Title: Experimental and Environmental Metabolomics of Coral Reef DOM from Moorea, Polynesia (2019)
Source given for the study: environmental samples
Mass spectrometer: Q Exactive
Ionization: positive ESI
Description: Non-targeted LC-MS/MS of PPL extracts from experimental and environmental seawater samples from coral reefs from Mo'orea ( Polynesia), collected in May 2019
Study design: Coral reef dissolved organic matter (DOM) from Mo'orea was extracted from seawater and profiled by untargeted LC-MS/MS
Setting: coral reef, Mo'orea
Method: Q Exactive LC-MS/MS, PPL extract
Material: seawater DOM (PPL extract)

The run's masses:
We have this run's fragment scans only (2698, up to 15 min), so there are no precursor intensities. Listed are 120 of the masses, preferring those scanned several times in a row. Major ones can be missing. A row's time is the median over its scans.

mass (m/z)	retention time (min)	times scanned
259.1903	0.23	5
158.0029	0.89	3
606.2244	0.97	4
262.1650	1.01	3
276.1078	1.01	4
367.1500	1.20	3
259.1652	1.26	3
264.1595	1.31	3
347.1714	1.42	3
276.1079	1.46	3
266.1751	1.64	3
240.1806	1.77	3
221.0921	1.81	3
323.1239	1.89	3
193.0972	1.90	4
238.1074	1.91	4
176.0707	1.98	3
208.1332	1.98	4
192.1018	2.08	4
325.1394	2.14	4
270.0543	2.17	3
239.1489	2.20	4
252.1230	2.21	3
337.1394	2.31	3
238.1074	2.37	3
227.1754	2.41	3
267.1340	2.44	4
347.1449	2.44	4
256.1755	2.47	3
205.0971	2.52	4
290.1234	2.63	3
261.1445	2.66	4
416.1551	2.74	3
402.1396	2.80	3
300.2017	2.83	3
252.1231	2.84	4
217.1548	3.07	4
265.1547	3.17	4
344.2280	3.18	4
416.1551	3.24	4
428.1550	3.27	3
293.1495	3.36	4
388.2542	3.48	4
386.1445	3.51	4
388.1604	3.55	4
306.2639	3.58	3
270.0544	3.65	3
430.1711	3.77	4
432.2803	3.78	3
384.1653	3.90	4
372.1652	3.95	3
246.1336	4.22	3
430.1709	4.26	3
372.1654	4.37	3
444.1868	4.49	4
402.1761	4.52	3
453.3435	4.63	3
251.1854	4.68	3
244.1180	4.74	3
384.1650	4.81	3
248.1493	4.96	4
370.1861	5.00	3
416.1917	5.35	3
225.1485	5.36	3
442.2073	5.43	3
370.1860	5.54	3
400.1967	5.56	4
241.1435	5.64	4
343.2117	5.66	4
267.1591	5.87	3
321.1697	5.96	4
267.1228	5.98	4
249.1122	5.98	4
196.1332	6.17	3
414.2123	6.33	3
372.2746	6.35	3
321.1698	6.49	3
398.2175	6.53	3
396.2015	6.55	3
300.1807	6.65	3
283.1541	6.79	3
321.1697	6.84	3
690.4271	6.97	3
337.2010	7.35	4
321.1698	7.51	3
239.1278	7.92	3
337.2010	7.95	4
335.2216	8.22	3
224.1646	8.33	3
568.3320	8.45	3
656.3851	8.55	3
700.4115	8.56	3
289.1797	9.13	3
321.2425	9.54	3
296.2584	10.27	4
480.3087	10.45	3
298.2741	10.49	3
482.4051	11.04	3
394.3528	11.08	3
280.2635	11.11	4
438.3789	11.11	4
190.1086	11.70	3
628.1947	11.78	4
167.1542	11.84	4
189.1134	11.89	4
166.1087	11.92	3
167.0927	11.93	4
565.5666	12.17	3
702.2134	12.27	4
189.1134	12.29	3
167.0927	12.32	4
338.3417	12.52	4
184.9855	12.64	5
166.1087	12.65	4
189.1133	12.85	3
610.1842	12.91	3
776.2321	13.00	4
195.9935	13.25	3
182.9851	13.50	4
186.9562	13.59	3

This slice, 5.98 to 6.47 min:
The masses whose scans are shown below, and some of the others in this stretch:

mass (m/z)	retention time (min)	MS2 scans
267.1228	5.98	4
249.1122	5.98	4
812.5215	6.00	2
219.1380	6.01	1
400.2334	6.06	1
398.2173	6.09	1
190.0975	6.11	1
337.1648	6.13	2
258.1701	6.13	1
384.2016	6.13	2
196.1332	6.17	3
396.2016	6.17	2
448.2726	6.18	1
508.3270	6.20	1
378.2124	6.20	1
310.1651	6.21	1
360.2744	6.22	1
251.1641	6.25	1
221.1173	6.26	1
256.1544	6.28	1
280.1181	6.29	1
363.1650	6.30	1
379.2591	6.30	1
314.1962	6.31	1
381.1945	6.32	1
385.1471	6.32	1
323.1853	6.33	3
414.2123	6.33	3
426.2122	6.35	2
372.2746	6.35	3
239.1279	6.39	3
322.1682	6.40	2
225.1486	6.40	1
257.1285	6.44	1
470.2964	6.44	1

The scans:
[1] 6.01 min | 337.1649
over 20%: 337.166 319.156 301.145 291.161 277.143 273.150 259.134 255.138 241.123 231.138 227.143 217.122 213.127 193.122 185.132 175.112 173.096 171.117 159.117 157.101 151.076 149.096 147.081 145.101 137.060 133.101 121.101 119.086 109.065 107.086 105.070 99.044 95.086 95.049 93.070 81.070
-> Composition C18H25O6+; not identified further. Confidence 0.99.
Peak assignments: 81.070 = C6H9+ | 93.070 = C7H9+ | 95.049 = C6H7O+ | 95.086 = C7H11+ | 99.044 = C5H7O2+ | 105.070 = C8H9+ | 107.086 = C8H11+ | 109.065 = C7H9O+ | 119.086 = C9H11+ | 133.101 = C10H13+ | 137.060 = C8H9O2+ | 145.101 = C11H13+ | 147.081 = C10H11O+ | 149.096 = C10H13O+ | 151.076 = C9H11O2+ | 157.101 = C12H13+ | 159.117 = C12H15+ | 171.117 = C13H15+ | 173.096 = C12H13O+ | 175.112 = C12H15O+ | 185.132 = C14H17+ | 193.122 = C12H17O2+ | 213.127 = C15H17O+ | 217.122 = C14H17O2+ | 227.143 = C16H19O+ | 231.138 = C15H19O2+ | 241.123 = C16H17O2+ | 255.138 = C17H19O2+ | 273.150 = C17H21O3+ (CH2O2 + H2O lost) | 277.143 = C16H21O4+ (C2H4O2 lost) | 337.166 = C18H25O6+ (precursor)

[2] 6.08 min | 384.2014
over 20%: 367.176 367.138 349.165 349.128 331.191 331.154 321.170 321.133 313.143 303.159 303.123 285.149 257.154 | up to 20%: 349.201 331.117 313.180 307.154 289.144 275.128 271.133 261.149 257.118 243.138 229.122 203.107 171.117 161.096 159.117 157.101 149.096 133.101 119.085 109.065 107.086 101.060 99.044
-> Likely formula C19H26O7 ([M+NH4]+, ion C19H30NO7+). Confidence 0.97.
Peak assignments: 99.044 = C5H7O2+ | 101.060 = C5H9O2+ | 107.086 = C8H11+ | 109.065 = C7H9O+ | 119.085 = C9H11+ | 133.101 = C10H13+ | 149.096 = C10H13O+ | 157.101 = C12H13+ | 159.117 = C12H15+ | 161.096 = C11H13O+ | 171.117 = C13H15+ | 203.107 = C13H15O2+ | 243.138 = C16H19O2+ | 257.118 = C16H17O3+ | 257.154 = C17H21O2+ | 261.149 = C16H21O3+ | 271.133 = C17H19O3+ | 275.128 = C16H19O4+ | 285.149 = C18H21O3+ | 289.144 = C17H21O4+ | 303.123 = C17H19O5+ | 303.159 = C18H23O4+ | 307.154 = C17H23O5+ (C2H7NO2 lost) | 313.143 = C19H21O4+ | 321.133 = C17H21O6+ | 321.170 = C18H25O5+ (CH5NO2 lost) | 331.154 = C19H23O5+ (2 H2O + NH3 lost) | 349.165 = C19H25O6+ (H2O + NH3 lost) | 367.176 = C19H27O7+ (NH3 lost)

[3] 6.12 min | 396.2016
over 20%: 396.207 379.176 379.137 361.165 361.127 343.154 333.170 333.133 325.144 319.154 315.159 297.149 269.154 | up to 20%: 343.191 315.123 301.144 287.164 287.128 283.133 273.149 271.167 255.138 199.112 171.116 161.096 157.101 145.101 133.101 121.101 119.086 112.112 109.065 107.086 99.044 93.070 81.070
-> Likely formula C20H26O7 ([M+NH4]+, ion C20H30NO7+). Confidence 0.97.
Peak assignments: 81.070 = C6H9+ | 93.070 = C7H9+ | 99.044 = C5H7O2+ | 107.086 = C8H11+ | 109.065 = C7H9O+ | 119.086 = C9H11+ | 133.101 = C10H13+ | 145.101 = C11H13+ | 157.101 = C12H13+ | 161.096 = C11H13O+ | 171.116 = C13H15+ | 199.112 = C14H15O+ | 255.138 = C17H19O2+ | 269.154 = C18H21O2+ | 273.149 = C17H21O3+ | 283.133 = C18H19O3+ | 287.128 = C17H19O4+ | 287.164 = C18H23O3+ | 297.149 = C19H21O3+ | 301.144 = C18H21O4+ | 315.123 = C18H19O5+ | 315.159 = C19H23O4+ | 319.154 = C18H23O5+ (C2H7NO2 lost) | 325.144 = C20H21O4+ | 333.133 = C18H21O6+ | 333.170 = C19H25O5+ (CH5NO2 lost) | 343.154 = C20H23O5+ (2 H2O + NH3 lost) | 361.165 = C20H25O6+ (H2O + NH3 lost) | 379.176 = C20H27O7+ (NH3 lost)

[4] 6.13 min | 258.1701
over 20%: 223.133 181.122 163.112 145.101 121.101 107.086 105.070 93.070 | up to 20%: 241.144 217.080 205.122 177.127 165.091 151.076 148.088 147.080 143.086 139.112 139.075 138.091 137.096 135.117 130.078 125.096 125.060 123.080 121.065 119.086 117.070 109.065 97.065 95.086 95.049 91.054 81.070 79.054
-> Composition C13H24NO4+; not identified further. Confidence 1.00.
Peak assignments: 79.054 = C6H7+ | 91.054 = C7H7+ | 93.070 = C7H9+ | 95.049 = C6H7O+ | 95.086 = C7H11+ | 97.065 = C6H9O+ | 105.070 = C8H9+ | 107.086 = C8H11+ | 109.065 = C7H9O+ | 117.070 = C9H9+ | 119.086 = C9H11+ | 123.080 = C8H11O+ | 125.096 = C8H13O+ | 135.117 = C10H15+ | 137.096 = C9H13O+ | 143.086 = C11H11+ | 145.101 = C11H13+ | 148.088 = C10H12O+• | 163.112 = C11H15O+ | 165.091 = C10H13O2+ | 181.122 = C11H17O2+ (C2H7NO2 lost) | 205.122 = C13H17O2+ (2 H2O + NH3 lost) | 223.133 = C13H19O3+ (H2O + NH3 lost)

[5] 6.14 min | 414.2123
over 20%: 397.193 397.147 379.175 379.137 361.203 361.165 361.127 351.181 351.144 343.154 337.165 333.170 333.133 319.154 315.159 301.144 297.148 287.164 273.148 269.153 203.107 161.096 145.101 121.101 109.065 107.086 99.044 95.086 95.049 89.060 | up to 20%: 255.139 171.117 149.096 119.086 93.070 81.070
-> Likely formula C20H28O8 ([M+NH4]+, ion C20H32NO8+). Confidence 0.97.
Peak assignments: 81.070 = C6H9+ | 89.060 = C4H9O2+ | 93.070 = C7H9+ | 95.049 = C6H7O+ | 95.086 = C7H11+ | 99.044 = C5H7O2+ | 107.086 = C8H11+ | 109.065 = C7H9O+ | 119.086 = C9H11+ | 145.101 = C11H13+ | 149.096 = C10H13O+ | 161.096 = C11H13O+ | 171.117 = C13H15+ | 203.107 = C13H15O2+ | 269.153 = C18H21O2+ | 273.148 = C17H21O3+ | 287.164 = C18H23O3+ | 297.148 = C19H21O3+ | 301.144 = C18H21O4+ | 315.159 = C19H23O4+ | 319.154 = C18H23O5+ | 333.133 = C18H21O6+ | 333.170 = C19H25O5+ | 337.165 = C18H25O6+ (C2H7NO2 lost) | 343.154 = C20H23O5+ | 351.144 = C18H23O7+ | 351.181 = C19H27O6+ (CH5NO2 lost) | 361.165 = C20H25O6+ (2 H2O + NH3 lost) | 379.175 = C20H27O7+ (H2O + NH3 lost)

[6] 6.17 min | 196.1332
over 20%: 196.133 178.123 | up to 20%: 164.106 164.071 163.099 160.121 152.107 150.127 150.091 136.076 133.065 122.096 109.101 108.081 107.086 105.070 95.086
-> Composition C11H18NO2+; not identified further. Confidence 1.00.
Peak assignments: 150.091 = C9H12NO+ (C2H6O lost) | 178.123 = C11H16NO+ (H2O lost) | 196.133 = C11H18NO2+ (precursor)

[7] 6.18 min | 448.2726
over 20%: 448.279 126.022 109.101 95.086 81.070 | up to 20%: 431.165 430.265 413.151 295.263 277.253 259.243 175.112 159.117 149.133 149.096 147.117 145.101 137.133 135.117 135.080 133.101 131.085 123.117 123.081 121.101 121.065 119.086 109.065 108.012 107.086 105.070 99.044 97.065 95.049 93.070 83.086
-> Composition C22H42NO6S+; not identified further. Confidence 0.95.
Peak assignments: 81.070 = C6H9+ | 83.086 = C6H11+ | 93.070 = C7H9+ | 95.049 = C6H7O+ | 95.086 = C7H11+ | 97.065 = C6H9O+ | 99.044 = C5H7O2+ | 105.070 = C8H9+ | 107.086 = C8H11+ | 108.012 = C2H6NO2S+ | 109.065 = C7H9O+ | 109.101 = C8H13+ | 119.086 = C9H11+ | 121.065 = C8H9O+ | 123.081 = C8H11O+ | 123.117 = C9H15+ | 126.022 = C2H8NO3S+ | 131.085 = C10H11+ | 133.101 = C10H13+ | 135.080 = C9H11O+ | 135.117 = C10H15+ | 137.133 = C10H17+ | 145.101 = C11H13+ | 147.117 = C11H15+ | 149.096 = C10H13O+ | 149.133 = C11H17+ | 159.117 = C12H15+ | 175.112 = C12H15O+ | 259.243 = C19H31+ | 277.253 = C19H33O+ | 295.263 = C19H35O2+

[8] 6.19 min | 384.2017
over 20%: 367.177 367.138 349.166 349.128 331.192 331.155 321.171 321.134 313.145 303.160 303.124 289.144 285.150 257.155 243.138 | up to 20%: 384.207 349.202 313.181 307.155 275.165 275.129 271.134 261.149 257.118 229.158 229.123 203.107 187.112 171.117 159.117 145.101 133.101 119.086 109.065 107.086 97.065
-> Likely formula C19H26O7 ([M+NH4]+, ion C19H30NO7+). Confidence 0.96.
Peak assignments: 97.065 = C6H9O+ | 107.086 = C8H11+ | 109.065 = C7H9O+ | 119.086 = C9H11+ | 133.101 = C10H13+ | 145.101 = C11H13+ | 159.117 = C12H15+ | 171.117 = C13H15+ | 187.112 = C13H15O+ | 203.107 = C13H15O2+ | 229.158 = C16H21O+ | 243.138 = C16H19O2+ | 261.149 = C16H21O3+ | 271.134 = C17H19O3+ | 275.165 = C17H23O3+ | 285.150 = C18H21O3+ | 289.144 = C17H21O4+ | 303.160 = C18H23O4+ | 321.134 = C17H21O6+ | 331.155 = C19H23O5+ (2 H2O + NH3 lost)

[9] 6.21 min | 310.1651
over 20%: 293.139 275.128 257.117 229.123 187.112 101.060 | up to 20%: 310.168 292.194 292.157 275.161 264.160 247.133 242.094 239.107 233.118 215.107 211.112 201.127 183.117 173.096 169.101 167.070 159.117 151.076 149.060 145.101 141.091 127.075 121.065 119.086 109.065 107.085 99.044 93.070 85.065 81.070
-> Composition C16H24NO5+; not identified further. Confidence 1.00.
Peak assignments: 81.070 = C6H9+ | 85.065 = C5H9O+ | 99.044 = C5H7O2+ | 101.060 = C5H9O2+ | 107.085 = C8H11+ | 109.065 = C7H9O+ | 121.065 = C8H9O+ | 127.075 = C7H11O2+ | 141.091 = C8H13O2+ | 149.060 = C9H9O2+ | 151.076 = C9H11O2+ | 159.117 = C12H15+ | 167.070 = C9H11O3+ | 169.101 = C13H13+ | 173.096 = C12H13O+ | 183.117 = C14H15+ | 187.112 = C13H15O+ | 201.127 = C14H17O+ | 211.112 = C15H15O+ | 215.107 = C14H15O2+ | 229.123 = C15H17O2+ | 233.118 = C14H17O3+ (C2H7NO2 lost) | 239.107 = C16H15O2+ | 247.133 = C15H19O3+ (CH5NO2 lost) | 257.117 = C16H17O3+ (2 H2O + NH3 lost) | 275.128 = C16H19O4+ (H2O + NH3 lost) | 293.139 = C16H21O5+ (NH3 lost) | 310.168 = C16H24NO5+ (precursor)

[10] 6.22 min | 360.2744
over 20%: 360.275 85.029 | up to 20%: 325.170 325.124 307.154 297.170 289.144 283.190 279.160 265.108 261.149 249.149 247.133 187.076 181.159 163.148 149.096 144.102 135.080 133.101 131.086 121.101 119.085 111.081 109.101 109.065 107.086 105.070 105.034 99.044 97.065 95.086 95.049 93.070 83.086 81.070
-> [M+H]+ of CAR 12:0;O, C19H37NO5 (rule-based lipid annotation). Only the carbons, unsaturation and extra oxygens of the chain are known.
Peak assignments: 81.070 = C6H9+ | 85.029 = C4H5O2+ | 93.070 = C7H9+ | 95.086 = C7H11+ | 105.034 = C7H5O+ | 107.086 = C8H11+ | 163.148 = C12H19+ | 181.159 = C12H21O+ | 283.190 = C16H27O4+ | 360.275 = C19H38NO5+ (precursor)

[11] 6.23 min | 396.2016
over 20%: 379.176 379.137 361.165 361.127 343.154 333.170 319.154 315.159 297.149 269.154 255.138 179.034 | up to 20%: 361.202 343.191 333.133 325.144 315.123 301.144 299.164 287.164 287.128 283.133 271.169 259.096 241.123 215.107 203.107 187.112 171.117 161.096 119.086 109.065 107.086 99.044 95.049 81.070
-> Likely formula C20H26O7 ([M+NH4]+, ion C20H30NO7+). Confidence 0.95.
Peak assignments: 81.070 = C6H9+ | 95.049 = C6H7O+ | 99.044 = C5H7O2+ | 107.086 = C8H11+ | 109.065 = C7H9O+ | 119.086 = C9H11+ | 161.096 = C11H13O+ | 171.117 = C13H15+ | 179.034 = C9H7O4+ | 187.112 = C13H15O+ | 203.107 = C13H15O2+ | 215.107 = C14H15O2+ | 255.138 = C17H19O2+ | 269.154 = C18H21O2+ | 271.169 = C18H23O2+ | 283.133 = C18H19O3+ | 287.128 = C17H19O4+ | 287.164 = C18H23O3+ | 297.149 = C19H21O3+ | 299.164 = C19H23O3+ | 301.144 = C18H21O4+ | 315.123 = C18H19O5+ | 315.159 = C19H23O4+ | 319.154 = C18H23O5+ (C2H7NO2 lost) | 325.144 = C20H21O4+ | 333.133 = C18H21O6+ | 333.170 = C19H25O5+ (CH5NO2 lost) | 343.154 = C20H23O5+ (2 H2O + NH3 lost) | 361.165 = C20H25O6+ (H2O + NH3 lost) | 379.176 = C20H27O7+ (NH3 lost)

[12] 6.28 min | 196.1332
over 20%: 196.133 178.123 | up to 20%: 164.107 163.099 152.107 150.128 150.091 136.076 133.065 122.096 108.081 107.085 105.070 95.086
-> Composition C11H18NO2+; not identified further. Confidence 1.00.
Peak assignments: 150.091 = C9H12NO+ (C2H6O lost) | 178.123 = C11H16NO+ (H2O lost) | 196.133 = C11H18NO2+ (precursor)

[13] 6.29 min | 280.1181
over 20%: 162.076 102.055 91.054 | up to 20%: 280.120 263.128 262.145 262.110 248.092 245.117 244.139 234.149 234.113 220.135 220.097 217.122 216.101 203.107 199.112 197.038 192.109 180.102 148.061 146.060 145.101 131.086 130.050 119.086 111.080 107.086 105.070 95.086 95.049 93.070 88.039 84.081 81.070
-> Tentatively dimethyl (2R)-2-[(2-phenylacetyl)amino]butanedioate, COC(=O)CC(NC(=O)Cc1ccccc1)C(=O)OC (C14H17NO5, [M+H]+). Confidence 0.54.
Candidates for C14H17NO5 [M+H]+, with the chance of each: dimethyl (2R)-2-[(2-phenylacetyl)amino]butanedioate, COC(=O)CC(NC(=O)Cc1ccccc1)C(=O)OC, p=0.54 | something else, p=0.46
Peak assignments: 88.039 = C3H6NO2+ | 91.054 = C7H7+ | 102.055 = C4H8NO2+ | 146.060 = C9H8NO+ | 162.076 = C6H12NO4+ | 220.097 = C12H14NO3+ (C2H4O2 lost) | 248.092 = C13H14NO4+ (CH4O lost) | 280.120 = C14H18NO5+ (precursor)

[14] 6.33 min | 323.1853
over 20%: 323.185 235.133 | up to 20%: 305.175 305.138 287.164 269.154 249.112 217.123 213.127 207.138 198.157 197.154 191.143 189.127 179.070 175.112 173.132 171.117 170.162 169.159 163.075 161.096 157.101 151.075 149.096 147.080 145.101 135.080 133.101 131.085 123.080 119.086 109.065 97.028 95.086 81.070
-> Composition C18H27O5+; not identified further. Confidence 1.00.
Peak assignments: 97.028 = C5H5O2+ | 151.075 = C9H11O2+ | 175.112 = C12H15O+ | 179.070 = C10H11O3+ | 189.127 = C13H17O+ | 207.138 = C13H19O2+ | 217.123 = C14H17O2+ | 235.133 = C14H19O3+ (C4H8O2 lost) | 287.164 = C18H23O3+ (2 H2O lost) | 305.175 = C18H25O4+ (H2O lost) | 323.185 = C18H27O5+ (precursor)

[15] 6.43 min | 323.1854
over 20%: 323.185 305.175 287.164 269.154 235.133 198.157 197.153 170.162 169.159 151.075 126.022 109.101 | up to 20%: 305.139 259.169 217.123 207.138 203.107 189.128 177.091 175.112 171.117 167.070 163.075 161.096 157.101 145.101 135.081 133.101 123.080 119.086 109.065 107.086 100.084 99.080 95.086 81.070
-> Composition C18H27O5+; not identified further. This scan alone may not settle the call. Confidence 0.95.
Peak assignments: 81.070 = C6H9+ | 95.086 = C7H11+ | 99.080 = C6H11O+ | 107.086 = C8H11+ | 109.065 = C7H9O+ | 109.101 = C8H13+ | 119.086 = C9H11+ | 123.080 = C8H11O+ | 133.101 = C10H13+ | 135.081 = C9H11O+ | 145.101 = C11H13+ | 151.075 = C9H11O2+ | 157.101 = C12H13+ | 161.096 = C11H13O+ | 163.075 = C10H11O2+ | 167.070 = C9H11O3+ | 169.159 = C11H21O+ | 171.117 = C13H15+ | 175.112 = C12H15O+ | 177.091 = C11H13O2+ | 189.128 = C13H17O+ | 197.153 = C12H21O2+ | 203.107 = C13H15O2+ | 207.138 = C13H19O2+ | 217.123 = C14H17O2+ | 235.133 = C14H19O3+ (C4H8O2 lost) | 259.169 = C17H23O2+ (CH2O2 + H2O lost) | 269.154 = C18H21O2+ (3 H2O lost) | 287.164 = C18H23O3+ (2 H2O lost) | 305.175 = C18H25O4+ (H2O lost) | 323.185 = C18H27O5+ (precursor)

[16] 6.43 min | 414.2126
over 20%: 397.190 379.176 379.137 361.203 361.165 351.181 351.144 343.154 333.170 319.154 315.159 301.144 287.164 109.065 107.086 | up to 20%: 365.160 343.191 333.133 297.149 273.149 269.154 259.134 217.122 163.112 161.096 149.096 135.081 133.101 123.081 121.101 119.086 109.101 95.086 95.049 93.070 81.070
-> Likely formula C20H28O8 ([M+NH4]+, ion C20H32NO8+). Confidence 0.98.
Peak assignments: 81.070 = C6H9+ | 93.070 = C7H9+ | 95.049 = C6H7O+ | 95.086 = C7H11+ | 107.086 = C8H11+ | 109.065 = C7H9O+ | 109.101 = C8H13+ | 119.086 = C9H11+ | 123.081 = C8H11O+ | 133.101 = C10H13+ | 135.081 = C9H11O+ | 149.096 = C10H13O+ | 161.096 = C11H13O+ | 163.112 = C11H15O+ | 217.122 = C14H17O2+ | 269.154 = C18H21O2+ | 273.149 = C17H21O3+ | 287.164 = C18H23O3+ | 297.149 = C19H21O3+ | 301.144 = C18H21O4+ | 315.159 = C19H23O4+ | 319.154 = C18H23O5+ | 333.133 = C18H21O6+ | 333.170 = C19H25O5+ | 343.154 = C20H23O5+ | 351.144 = C18H23O7+ | 351.181 = C19H27O6+ (CH5NO2 lost) | 361.165 = C20H25O6+ (2 H2O + NH3 lost) | 365.160 = C19H25O7+ | 379.176 = C20H27O7+ (H2O + NH3 lost)

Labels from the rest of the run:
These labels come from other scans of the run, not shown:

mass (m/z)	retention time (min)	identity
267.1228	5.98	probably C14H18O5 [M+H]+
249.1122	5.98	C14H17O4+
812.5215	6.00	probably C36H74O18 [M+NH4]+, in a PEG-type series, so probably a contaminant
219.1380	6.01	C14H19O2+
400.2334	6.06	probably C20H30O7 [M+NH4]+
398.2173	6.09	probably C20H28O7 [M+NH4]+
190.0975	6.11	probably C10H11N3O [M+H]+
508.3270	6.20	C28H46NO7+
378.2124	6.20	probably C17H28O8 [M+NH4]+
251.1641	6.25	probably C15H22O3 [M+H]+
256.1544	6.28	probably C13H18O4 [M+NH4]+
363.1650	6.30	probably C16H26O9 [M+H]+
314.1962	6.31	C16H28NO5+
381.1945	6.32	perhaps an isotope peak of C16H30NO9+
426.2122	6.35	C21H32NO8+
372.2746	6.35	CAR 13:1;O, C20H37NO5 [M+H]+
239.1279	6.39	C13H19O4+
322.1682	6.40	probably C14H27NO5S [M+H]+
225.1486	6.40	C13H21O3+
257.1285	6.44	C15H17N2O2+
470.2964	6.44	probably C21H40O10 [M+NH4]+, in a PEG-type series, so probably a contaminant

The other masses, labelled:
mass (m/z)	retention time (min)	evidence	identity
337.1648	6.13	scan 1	C18H25O6+
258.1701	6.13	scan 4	C13H24NO4+
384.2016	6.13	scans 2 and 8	probably C19H26O7 [M+NH4]+
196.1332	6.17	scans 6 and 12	C11H18NO2+
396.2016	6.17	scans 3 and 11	probably C20H26O7 [M+NH4]+
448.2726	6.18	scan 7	C22H42NO6S+
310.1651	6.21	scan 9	C16H24NO5+
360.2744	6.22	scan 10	CAR 12:0;O, C19H37NO5 [M+H]+
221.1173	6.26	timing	probably [M+H-H2O]+ of the molecule that gives 256.1544 (C13H18O4)
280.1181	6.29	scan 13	tentatively dimethyl (2R)-2-[(2-phenylacetyl)amino]butanedioate, C14H17NO5 [M+H]+
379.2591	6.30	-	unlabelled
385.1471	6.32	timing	probably [M+Na]+ of the molecule that gives 363.1650 (C16H26O9)
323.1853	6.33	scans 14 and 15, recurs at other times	C18H27O5+ (perhaps background, or a peak's tail)
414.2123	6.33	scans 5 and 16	probably C20H28O8 [M+NH4]+

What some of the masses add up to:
- At 6.28 min, 2 masses probably come from one molecule, C13H18O4: 256.1544 [M+NH4]+ and 221.1173 [M+H-H2O]+.
- At 6.30 min, 2 masses probably come from one molecule, C16H26O9: 363.1650 [M+H]+ and 385.1471 [M+Na]+.